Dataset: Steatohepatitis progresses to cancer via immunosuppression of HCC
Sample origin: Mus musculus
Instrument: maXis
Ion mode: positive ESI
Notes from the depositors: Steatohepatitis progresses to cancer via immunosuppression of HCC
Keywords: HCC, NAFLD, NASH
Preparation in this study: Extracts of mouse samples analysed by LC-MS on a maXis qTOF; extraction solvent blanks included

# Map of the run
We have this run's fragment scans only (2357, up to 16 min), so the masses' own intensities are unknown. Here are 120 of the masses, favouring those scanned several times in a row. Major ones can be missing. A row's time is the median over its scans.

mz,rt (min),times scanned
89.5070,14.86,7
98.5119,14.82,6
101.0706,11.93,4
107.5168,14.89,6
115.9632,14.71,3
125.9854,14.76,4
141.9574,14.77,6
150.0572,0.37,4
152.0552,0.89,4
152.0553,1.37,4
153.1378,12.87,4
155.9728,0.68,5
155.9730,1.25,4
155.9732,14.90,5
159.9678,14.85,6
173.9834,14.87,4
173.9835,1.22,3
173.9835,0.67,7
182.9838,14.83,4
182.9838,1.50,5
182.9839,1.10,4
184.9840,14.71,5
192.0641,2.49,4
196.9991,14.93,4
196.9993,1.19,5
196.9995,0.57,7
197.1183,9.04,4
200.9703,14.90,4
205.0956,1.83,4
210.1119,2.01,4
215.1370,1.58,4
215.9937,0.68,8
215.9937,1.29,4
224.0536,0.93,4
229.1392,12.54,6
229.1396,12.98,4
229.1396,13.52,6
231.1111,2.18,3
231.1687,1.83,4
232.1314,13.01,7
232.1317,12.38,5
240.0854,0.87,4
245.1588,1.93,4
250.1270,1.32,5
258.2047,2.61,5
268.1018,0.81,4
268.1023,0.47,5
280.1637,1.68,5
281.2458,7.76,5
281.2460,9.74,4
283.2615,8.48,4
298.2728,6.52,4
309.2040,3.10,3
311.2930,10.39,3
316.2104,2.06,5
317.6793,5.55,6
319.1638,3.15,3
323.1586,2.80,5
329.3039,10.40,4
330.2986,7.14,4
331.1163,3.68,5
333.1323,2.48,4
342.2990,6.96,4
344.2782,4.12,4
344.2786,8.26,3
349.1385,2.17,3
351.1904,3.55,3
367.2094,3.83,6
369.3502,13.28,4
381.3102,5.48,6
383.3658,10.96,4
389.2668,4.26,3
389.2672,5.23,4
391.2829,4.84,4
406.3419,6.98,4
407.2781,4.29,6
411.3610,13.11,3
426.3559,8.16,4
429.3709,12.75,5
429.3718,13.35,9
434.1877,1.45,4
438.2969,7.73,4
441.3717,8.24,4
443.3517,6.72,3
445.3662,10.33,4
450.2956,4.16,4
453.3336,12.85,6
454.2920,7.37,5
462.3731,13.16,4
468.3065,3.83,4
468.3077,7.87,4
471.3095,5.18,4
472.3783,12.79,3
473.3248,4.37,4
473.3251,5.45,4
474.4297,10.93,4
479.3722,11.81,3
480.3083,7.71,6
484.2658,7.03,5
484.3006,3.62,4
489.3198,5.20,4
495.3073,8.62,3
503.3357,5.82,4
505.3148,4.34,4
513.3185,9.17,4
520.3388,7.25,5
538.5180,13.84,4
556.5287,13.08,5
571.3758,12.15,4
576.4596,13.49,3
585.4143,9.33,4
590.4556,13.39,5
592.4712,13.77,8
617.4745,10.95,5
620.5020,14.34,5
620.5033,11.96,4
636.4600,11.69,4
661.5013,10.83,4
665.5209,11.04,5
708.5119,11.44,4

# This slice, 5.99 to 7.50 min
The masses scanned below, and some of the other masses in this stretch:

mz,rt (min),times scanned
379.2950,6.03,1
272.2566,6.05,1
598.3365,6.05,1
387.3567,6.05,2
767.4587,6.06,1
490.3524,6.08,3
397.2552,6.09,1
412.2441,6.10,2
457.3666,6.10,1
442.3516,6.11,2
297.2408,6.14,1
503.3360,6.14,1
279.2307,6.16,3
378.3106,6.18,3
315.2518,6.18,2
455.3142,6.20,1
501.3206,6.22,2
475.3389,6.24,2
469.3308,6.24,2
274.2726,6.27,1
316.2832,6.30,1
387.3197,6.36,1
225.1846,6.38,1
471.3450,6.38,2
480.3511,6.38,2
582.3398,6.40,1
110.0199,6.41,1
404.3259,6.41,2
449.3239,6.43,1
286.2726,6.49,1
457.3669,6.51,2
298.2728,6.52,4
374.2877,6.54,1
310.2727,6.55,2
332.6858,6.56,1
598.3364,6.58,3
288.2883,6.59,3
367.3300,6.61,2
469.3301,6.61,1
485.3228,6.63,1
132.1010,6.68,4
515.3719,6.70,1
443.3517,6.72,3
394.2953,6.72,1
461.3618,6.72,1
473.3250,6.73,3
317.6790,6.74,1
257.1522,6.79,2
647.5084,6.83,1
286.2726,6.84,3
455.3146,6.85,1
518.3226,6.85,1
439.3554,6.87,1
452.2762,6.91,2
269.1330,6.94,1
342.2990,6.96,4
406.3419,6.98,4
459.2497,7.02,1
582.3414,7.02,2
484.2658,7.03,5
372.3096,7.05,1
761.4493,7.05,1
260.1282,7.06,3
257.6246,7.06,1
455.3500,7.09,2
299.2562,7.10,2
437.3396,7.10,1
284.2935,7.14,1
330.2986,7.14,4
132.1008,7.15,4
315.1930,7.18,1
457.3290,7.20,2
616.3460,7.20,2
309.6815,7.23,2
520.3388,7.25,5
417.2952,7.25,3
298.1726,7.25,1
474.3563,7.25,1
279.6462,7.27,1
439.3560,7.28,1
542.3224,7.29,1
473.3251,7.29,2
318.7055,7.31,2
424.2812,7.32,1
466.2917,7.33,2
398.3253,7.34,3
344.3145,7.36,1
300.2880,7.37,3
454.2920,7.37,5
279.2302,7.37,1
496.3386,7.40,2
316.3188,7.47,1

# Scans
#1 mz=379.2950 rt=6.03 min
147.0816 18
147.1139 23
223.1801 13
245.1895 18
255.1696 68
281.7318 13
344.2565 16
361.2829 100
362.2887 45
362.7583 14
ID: Ion formula probably C22H39N2O3+.
Assigned peaks:
223.1801 = C13H23N2O+
245.1895 = C17H25O+
255.1696 = C13H23N2O3+
344.2565 = C22H34NO2+
361.2829 = C22H37N2O2+

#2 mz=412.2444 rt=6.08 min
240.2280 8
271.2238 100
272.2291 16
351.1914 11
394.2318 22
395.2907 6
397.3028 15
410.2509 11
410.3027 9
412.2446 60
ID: Lipid: LPE 13:0 (C18H38NO7P, [M+H]+).
Assigned peaks:
271.2238 = C16H31O3+
351.1914 = C16H32O6P+
394.2318 = C18H37NO6P+
412.2446 = precursor

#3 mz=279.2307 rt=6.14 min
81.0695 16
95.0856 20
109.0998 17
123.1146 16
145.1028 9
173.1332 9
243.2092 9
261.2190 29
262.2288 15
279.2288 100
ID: Composition C18H31O2+; not identified further.
Assigned peaks:
81.0695 = C6H9+
95.0856 = C7H11+
109.0998 = C8H13+
243.2092 = C18H27+
261.2190 = C18H29O+
262.2288 = C18H30O+•
279.2288 = precursor

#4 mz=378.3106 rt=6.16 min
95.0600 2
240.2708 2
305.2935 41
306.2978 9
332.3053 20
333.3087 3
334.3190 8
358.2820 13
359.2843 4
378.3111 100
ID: Ion C22H40N3O2+, likely [M+H]+ of C22H39N3O2; structure open. Likely class: Carboxylic acids and derivatives.
Ranked candidates for C22H39N3O2 [M+H]+:
0.19 CCCCCCCCCCCCCCCC1NC(C(=O)O)Cc2[nH]cnc21 (in silico)
0.81 not listed
Assigned peaks:
95.0600 = C5H7N2+
305.2935 = C20H37N2+
332.3053 = C21H38N3+
334.3190 = C21H40N3+
378.3111 = precursor

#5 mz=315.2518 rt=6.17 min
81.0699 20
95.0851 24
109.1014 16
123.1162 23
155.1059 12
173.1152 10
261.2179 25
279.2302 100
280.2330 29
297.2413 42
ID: Composition C18H35O4+; not identified further.
Assigned peaks:
81.0699 = C6H9+
95.0851 = C7H11+
109.1014 = C8H13+
123.1162 = C9H15+
155.1059 = C9H15O2+
173.1152 = C9H17O3+
279.2302 = C18H31O2+
297.2413 = C18H33O3+

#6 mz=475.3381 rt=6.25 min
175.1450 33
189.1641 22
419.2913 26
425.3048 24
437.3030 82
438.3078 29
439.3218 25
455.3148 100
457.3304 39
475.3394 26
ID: Composition C29H47O5+; not identified further.

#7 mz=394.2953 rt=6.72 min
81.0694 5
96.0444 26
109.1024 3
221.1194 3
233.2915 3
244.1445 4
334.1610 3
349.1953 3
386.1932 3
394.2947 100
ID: Ion formula probably C23H40NO4+.
Assigned peaks:
81.0694 = C6H9+
96.0444 = C5H6NO+
394.2947 = precursor

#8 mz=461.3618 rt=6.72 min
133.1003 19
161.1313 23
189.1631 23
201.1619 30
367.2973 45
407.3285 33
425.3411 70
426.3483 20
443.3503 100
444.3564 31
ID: Composition C29H49O4+; not identified further.
Assigned peaks:
133.1003 = C10H13+
161.1313 = C12H17+
189.1631 = C14H21+
201.1619 = C15H21+
367.2973 = C26H39O+
407.3285 = C29H43O+
425.3411 = C29H45O2+
426.3483 = C29H46O2+•
443.3503 = C29H47O3+

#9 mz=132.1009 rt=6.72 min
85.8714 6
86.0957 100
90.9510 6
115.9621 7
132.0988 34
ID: Ion C6H14NO2+, likely [M+H]+ of C6H13NO2; structure open. Likely class: Carboxylic acids and derivatives.
Ranked candidates for C6H13NO2 [M+H]+:
0.11 Isoleucine, CCC(C)C(N)C(=O)O
0.89 not listed
Assigned peaks:
86.0957 = C5H12N+

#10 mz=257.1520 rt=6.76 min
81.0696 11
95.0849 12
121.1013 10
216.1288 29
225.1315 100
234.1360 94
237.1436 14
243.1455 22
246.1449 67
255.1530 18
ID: By mass alone: 121.1013 C9H13+, 95.0849 C7H11+, 81.0696 C6H9+.

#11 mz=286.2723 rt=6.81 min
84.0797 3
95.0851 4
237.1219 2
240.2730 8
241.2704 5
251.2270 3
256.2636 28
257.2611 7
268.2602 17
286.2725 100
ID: Composition C17H36NO2+; not identified further.

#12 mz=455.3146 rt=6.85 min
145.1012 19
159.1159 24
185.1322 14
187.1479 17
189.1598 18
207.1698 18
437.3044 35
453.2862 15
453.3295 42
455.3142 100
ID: Ion formula probably C29H43O4+.

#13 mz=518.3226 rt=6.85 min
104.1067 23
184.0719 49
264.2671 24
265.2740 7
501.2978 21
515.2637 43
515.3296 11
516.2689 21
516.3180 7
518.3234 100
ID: Tentatively the lipid LPC 18:3 (C26H48NO7P, [M+H]+).

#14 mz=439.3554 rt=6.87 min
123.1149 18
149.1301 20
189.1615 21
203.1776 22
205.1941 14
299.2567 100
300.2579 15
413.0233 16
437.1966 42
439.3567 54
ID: Composition C30H47O2+; not identified further. A better scan would help confirm this. Much of the strong signal is not assigned to this ion.

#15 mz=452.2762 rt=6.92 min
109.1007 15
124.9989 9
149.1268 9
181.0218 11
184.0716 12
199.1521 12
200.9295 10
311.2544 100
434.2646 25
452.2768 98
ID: Ion formula probably C21H43NO7P+. Likely class: Glycerophospholipids.
Assigned peaks:
109.1007 = C8H13+
124.9989 = C2H6O4P+
184.0716 = C5H15NO4P+
311.2544 = C19H35O3+
434.2646 = C21H41NO6P+
452.2768 = precursor

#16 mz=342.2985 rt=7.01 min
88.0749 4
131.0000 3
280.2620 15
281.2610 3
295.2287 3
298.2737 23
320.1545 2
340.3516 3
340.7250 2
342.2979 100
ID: Ion formula probably C20H40NO3+.
Assigned peaks:
88.0749 = C4H10NO+
280.2620 = C18H34NO+
298.2737 = C18H36NO2+
342.2979 = precursor

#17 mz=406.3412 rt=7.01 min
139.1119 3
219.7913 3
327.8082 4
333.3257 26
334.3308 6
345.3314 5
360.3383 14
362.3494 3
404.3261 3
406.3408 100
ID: Composition C24H44N3O2+; not identified further. A better scan would help confirm this.

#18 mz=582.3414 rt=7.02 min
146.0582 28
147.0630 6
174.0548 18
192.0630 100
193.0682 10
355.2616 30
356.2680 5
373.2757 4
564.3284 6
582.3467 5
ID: Composition C34H48NO7+; not identified further. A better scan would help confirm this.

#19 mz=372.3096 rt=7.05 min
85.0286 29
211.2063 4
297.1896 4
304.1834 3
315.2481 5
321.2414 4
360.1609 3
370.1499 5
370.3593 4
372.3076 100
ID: Ion formula probably C21H42NO4+.

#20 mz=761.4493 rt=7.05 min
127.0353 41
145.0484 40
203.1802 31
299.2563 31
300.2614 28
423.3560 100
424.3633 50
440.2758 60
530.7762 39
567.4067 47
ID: Ion formula probably C42H65O12+. A better scan would help confirm this.

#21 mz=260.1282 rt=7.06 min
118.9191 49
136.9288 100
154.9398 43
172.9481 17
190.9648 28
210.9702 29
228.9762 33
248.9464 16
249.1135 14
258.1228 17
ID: Likely inorganic or metal-containing ion.

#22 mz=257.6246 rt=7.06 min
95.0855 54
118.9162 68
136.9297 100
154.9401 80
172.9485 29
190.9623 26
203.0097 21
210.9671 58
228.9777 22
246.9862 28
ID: Likely inorganic or metal-containing ion.

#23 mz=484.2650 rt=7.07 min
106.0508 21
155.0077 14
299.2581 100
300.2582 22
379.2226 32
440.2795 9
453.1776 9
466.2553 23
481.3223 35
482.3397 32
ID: Ion formula probably C21H43NO9P+.

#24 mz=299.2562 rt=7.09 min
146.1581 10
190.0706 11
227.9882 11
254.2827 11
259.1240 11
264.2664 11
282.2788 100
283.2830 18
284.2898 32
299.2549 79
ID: Ion formula probably C18H35O3+. A better scan would help confirm this. Much of the strong signal is not assigned to this ion.

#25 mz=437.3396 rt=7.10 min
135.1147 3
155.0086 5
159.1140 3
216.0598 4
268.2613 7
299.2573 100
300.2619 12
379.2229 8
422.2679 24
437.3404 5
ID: Ion formula probably C30H45O2+. Another ion of the same compound would help confirm this. Much of the strong signal is not assigned to this ion.

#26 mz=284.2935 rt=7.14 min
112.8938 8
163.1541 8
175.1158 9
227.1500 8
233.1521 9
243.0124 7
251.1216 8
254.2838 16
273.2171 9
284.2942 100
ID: Ion formula probably C18H38NO+.

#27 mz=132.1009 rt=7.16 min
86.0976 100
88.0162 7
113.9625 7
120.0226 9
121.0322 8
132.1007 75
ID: Composition C6H14NO2+; not identified further. A better scan would help confirm this.

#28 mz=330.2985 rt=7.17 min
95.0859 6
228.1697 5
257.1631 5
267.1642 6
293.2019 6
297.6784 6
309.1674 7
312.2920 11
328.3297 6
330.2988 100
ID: Ion formula probably C19H40NO3+.

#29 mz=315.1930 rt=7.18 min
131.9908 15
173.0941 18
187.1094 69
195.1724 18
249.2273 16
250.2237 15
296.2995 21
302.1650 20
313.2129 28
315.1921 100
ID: Ion formula probably C20H27O3+. A better scan would help confirm this. Much of the strong signal is not assigned to this ion.

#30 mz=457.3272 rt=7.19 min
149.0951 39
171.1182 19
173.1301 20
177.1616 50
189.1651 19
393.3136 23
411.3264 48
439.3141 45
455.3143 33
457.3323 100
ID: Neutral losses: H2O to 439.3141.

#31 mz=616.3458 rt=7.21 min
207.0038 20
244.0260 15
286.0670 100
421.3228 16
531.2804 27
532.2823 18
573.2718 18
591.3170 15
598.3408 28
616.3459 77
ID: Ion formula probably C27H55NO12P+. A better scan would help confirm this.

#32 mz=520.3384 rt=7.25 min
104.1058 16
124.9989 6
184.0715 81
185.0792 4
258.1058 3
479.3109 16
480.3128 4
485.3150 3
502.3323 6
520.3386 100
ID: LPC 18:2, C26H50NO7P, [M+H]+; lysophosphatidylcholine by its class-specific fragments.
Assigned peaks:
104.1058 = C5H14NO+
124.9989 = C2H6O4P+
184.0715 = C5H15NO4P+
185.0792 = C9H13O4+
479.3109 = C24H48O7P+
520.3386 = precursor

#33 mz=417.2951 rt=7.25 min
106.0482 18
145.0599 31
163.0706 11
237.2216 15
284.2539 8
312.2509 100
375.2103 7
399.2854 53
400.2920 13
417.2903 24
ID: Ion C21H41N2O6+, likely [M+H]+ of C21H40N2O6; structure open. A better scan would help confirm this.
Ranked candidates for C21H40N2O6 [M+H]+:
0.11 CCCCCCCCCCCCCC(O)CC(=O)NCC(=O)NC(CO)C(=O)O (in silico)
0.04 CC(C)CCCCCCCCCCC(O)CC(=O)NCC(=O)NC(CO)C(=O)O (in silico)
0.85 not listed
Assigned peaks:
145.0599 = C5H9N2O3+
163.0706 = C5H11N2O4+
312.2509 = C18H34NO3+
417.2903 = precursor

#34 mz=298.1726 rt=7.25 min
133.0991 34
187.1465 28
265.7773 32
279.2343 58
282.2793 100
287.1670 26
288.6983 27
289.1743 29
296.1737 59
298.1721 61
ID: Unassigned.

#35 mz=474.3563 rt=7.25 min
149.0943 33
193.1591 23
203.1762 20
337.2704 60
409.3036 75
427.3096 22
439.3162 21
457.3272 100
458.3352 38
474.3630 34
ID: Composition C29H48NO4+; not identified further.
Assigned peaks:
149.0943 = C10H13O+
337.2704 = C21H37O3+
439.3162 = C29H43O3+
457.3272 = C29H45O4+
458.3352 = C29H46O4+•

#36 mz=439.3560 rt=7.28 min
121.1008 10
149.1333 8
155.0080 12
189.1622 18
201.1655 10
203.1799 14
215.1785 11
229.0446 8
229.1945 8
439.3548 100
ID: Composition C30H47O2+; not identified further.

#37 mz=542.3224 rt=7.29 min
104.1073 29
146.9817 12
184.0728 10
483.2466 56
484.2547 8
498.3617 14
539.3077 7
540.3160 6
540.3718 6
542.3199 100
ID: Elutes with scan 32, and the two masses fit one molecule, C26H50NO7P, as [M+H]+ there and [M+Na]+ here. Likely the lipid LPC 18:2 (C26H50NO7P, [M+Na]+). Another ion of the same compound would help confirm this.
Assigned peaks:
104.1073 = C5H14NO+
146.9817 = C2H5NaO4P+
483.2466 = C23H41NaO7P+
542.3199 = precursor

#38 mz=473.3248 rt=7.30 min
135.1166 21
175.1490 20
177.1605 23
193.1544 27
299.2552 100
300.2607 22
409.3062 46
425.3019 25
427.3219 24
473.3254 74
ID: Composition C29H45O5+; not identified further.

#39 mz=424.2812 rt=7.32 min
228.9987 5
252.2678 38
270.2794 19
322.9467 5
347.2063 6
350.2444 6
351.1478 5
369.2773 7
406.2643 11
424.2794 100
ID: Ion formula probably C20H43NO6P+.

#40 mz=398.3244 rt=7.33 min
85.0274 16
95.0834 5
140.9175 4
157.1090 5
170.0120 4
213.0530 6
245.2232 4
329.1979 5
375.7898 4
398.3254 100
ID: Ion formula probably C23H44NO4+.

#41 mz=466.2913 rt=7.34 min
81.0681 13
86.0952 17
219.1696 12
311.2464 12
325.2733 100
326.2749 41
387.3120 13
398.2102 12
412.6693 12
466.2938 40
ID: Ion formula probably C22H45NO7P+.

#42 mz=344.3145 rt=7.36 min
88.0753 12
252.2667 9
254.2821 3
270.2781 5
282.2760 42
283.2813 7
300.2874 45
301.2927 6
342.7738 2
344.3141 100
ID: Ion C20H42NO3+, likely [M+H]+ of C20H41NO3; structure open.
Ranked candidates for C20H41NO3 [M+H]+:
0.10 4-(hydroxymethyl)-2-methyl-6-tetradecyl-1,3-oxazinan-5-ol, CCCCCCCCCCCCCCC1OC(C)NC(CO)C1O
0.90 not listed
Assigned peaks:
88.0753 = C4H10NO+
252.2667 = C17H34N+
254.2821 = C17H36N+
270.2781 = C17H36NO+
282.2760 = C18H36NO+
300.2874 = C18H38NO2+
344.3141 = precursor

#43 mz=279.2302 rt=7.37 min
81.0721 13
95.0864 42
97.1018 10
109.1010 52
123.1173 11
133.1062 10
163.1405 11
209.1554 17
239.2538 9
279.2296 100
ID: Ion formula probably C18H31O2+.

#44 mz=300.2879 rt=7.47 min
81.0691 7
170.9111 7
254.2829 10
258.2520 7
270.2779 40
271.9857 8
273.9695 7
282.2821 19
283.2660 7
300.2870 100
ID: Ion formula probably C18H38NO2+.

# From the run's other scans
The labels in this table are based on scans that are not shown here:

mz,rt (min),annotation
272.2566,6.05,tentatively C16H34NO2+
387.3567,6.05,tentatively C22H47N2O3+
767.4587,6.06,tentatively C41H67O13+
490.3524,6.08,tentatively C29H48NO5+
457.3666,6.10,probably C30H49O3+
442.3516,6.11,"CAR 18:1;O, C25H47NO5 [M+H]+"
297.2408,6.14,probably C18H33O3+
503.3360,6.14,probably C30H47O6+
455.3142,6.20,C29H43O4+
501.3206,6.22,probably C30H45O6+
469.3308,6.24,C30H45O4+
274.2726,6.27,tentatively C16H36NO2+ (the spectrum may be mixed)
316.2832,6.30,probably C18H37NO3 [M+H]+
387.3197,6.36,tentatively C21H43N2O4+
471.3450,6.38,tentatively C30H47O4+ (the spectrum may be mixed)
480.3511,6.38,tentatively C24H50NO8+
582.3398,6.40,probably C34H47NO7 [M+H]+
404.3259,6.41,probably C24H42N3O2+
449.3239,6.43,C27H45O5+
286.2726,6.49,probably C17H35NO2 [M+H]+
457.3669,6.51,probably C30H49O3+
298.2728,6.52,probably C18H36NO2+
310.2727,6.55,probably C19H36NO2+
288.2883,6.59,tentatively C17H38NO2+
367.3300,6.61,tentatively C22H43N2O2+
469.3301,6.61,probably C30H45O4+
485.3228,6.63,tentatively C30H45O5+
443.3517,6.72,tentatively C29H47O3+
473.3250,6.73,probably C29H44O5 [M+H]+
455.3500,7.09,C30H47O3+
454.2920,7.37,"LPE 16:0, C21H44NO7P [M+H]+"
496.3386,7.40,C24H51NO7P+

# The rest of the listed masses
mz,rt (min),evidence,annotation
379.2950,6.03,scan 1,tentatively C22H39N2O3+
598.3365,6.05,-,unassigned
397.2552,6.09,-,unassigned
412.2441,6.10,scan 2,"LPE 13:0, C18H38NO7P [M+H]+"
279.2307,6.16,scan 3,C18H31O2+
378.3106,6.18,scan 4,probably C22H39N3O2 [M+H]+
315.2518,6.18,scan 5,C18H35O4+
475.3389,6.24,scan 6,probably C29H47O5+
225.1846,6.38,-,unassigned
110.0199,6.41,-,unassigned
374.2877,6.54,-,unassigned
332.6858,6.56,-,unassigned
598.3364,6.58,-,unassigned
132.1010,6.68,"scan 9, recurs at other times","probably C6H13NO2 [M+H]+ (perhaps background, or a peak's tail)"
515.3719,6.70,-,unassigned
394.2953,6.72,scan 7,tentatively C23H40NO4+
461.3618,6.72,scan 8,C29H49O4+
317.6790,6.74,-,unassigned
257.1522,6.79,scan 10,unassigned
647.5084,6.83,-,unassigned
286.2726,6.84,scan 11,probably C17H36NO2+
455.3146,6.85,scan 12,tentatively C29H43O4+
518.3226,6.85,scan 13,"tentatively LPC 18:3, C26H48NO7P [M+H]+"
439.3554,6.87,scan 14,probably C30H47O2+ (the spectrum may be mixed)
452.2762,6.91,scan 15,tentatively C21H43NO7P+
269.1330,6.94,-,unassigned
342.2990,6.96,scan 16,tentatively C20H40NO3+
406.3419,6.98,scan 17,probably C24H44N3O2+
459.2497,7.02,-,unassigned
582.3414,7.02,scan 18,probably C34H48NO7+
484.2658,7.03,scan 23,tentatively C21H43NO9P+
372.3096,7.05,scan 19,tentatively C21H42NO4+
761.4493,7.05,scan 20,tentatively C42H65O12+
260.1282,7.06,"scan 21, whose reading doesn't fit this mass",unassigned
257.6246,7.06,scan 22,probably an inorganic or metal-containing ion
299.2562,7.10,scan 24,tentatively C18H35O3+ (the spectrum may be mixed)
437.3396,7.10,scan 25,tentatively C30H45O2+ (the spectrum may be mixed)
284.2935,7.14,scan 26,tentatively C18H38NO+
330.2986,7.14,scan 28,tentatively C19H40NO3+
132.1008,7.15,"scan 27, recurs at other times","probably C6H14NO2+ (perhaps background, or a peak's tail)"
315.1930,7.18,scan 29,tentatively C20H27O3+ (the spectrum may be mixed)
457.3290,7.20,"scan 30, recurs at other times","unassigned (perhaps background, or a peak's tail)"
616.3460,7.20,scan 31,tentatively C27H55NO12P+
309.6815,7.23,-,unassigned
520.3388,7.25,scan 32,"LPC 18:2, C26H50NO7P [M+H]+"
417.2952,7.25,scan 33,probably C21H40N2O6 [M+H]+
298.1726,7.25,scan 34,unassigned
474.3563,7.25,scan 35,C29H48NO4+
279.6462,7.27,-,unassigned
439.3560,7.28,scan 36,probably C30H47O2+
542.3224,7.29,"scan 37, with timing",probably [M+Na]+ of the molecule that gives 520.3388 (LPC 18:2)
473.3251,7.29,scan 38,probably C29H45O5+
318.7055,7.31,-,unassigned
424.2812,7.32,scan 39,tentatively C20H43NO6P+
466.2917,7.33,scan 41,tentatively C22H45NO7P+
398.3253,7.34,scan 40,tentatively C23H44NO4+
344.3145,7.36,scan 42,probably C20H41NO3 [M+H]+
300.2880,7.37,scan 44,tentatively C18H38NO2+
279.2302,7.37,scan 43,tentatively C18H31O2+
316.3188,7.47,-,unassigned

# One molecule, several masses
- At 7.25 min, 2 masses probably come from one molecule, LPC 18:2 (C26H50NO7P): 520.3388 [M+H]+ and 542.3224 [M+Na]+.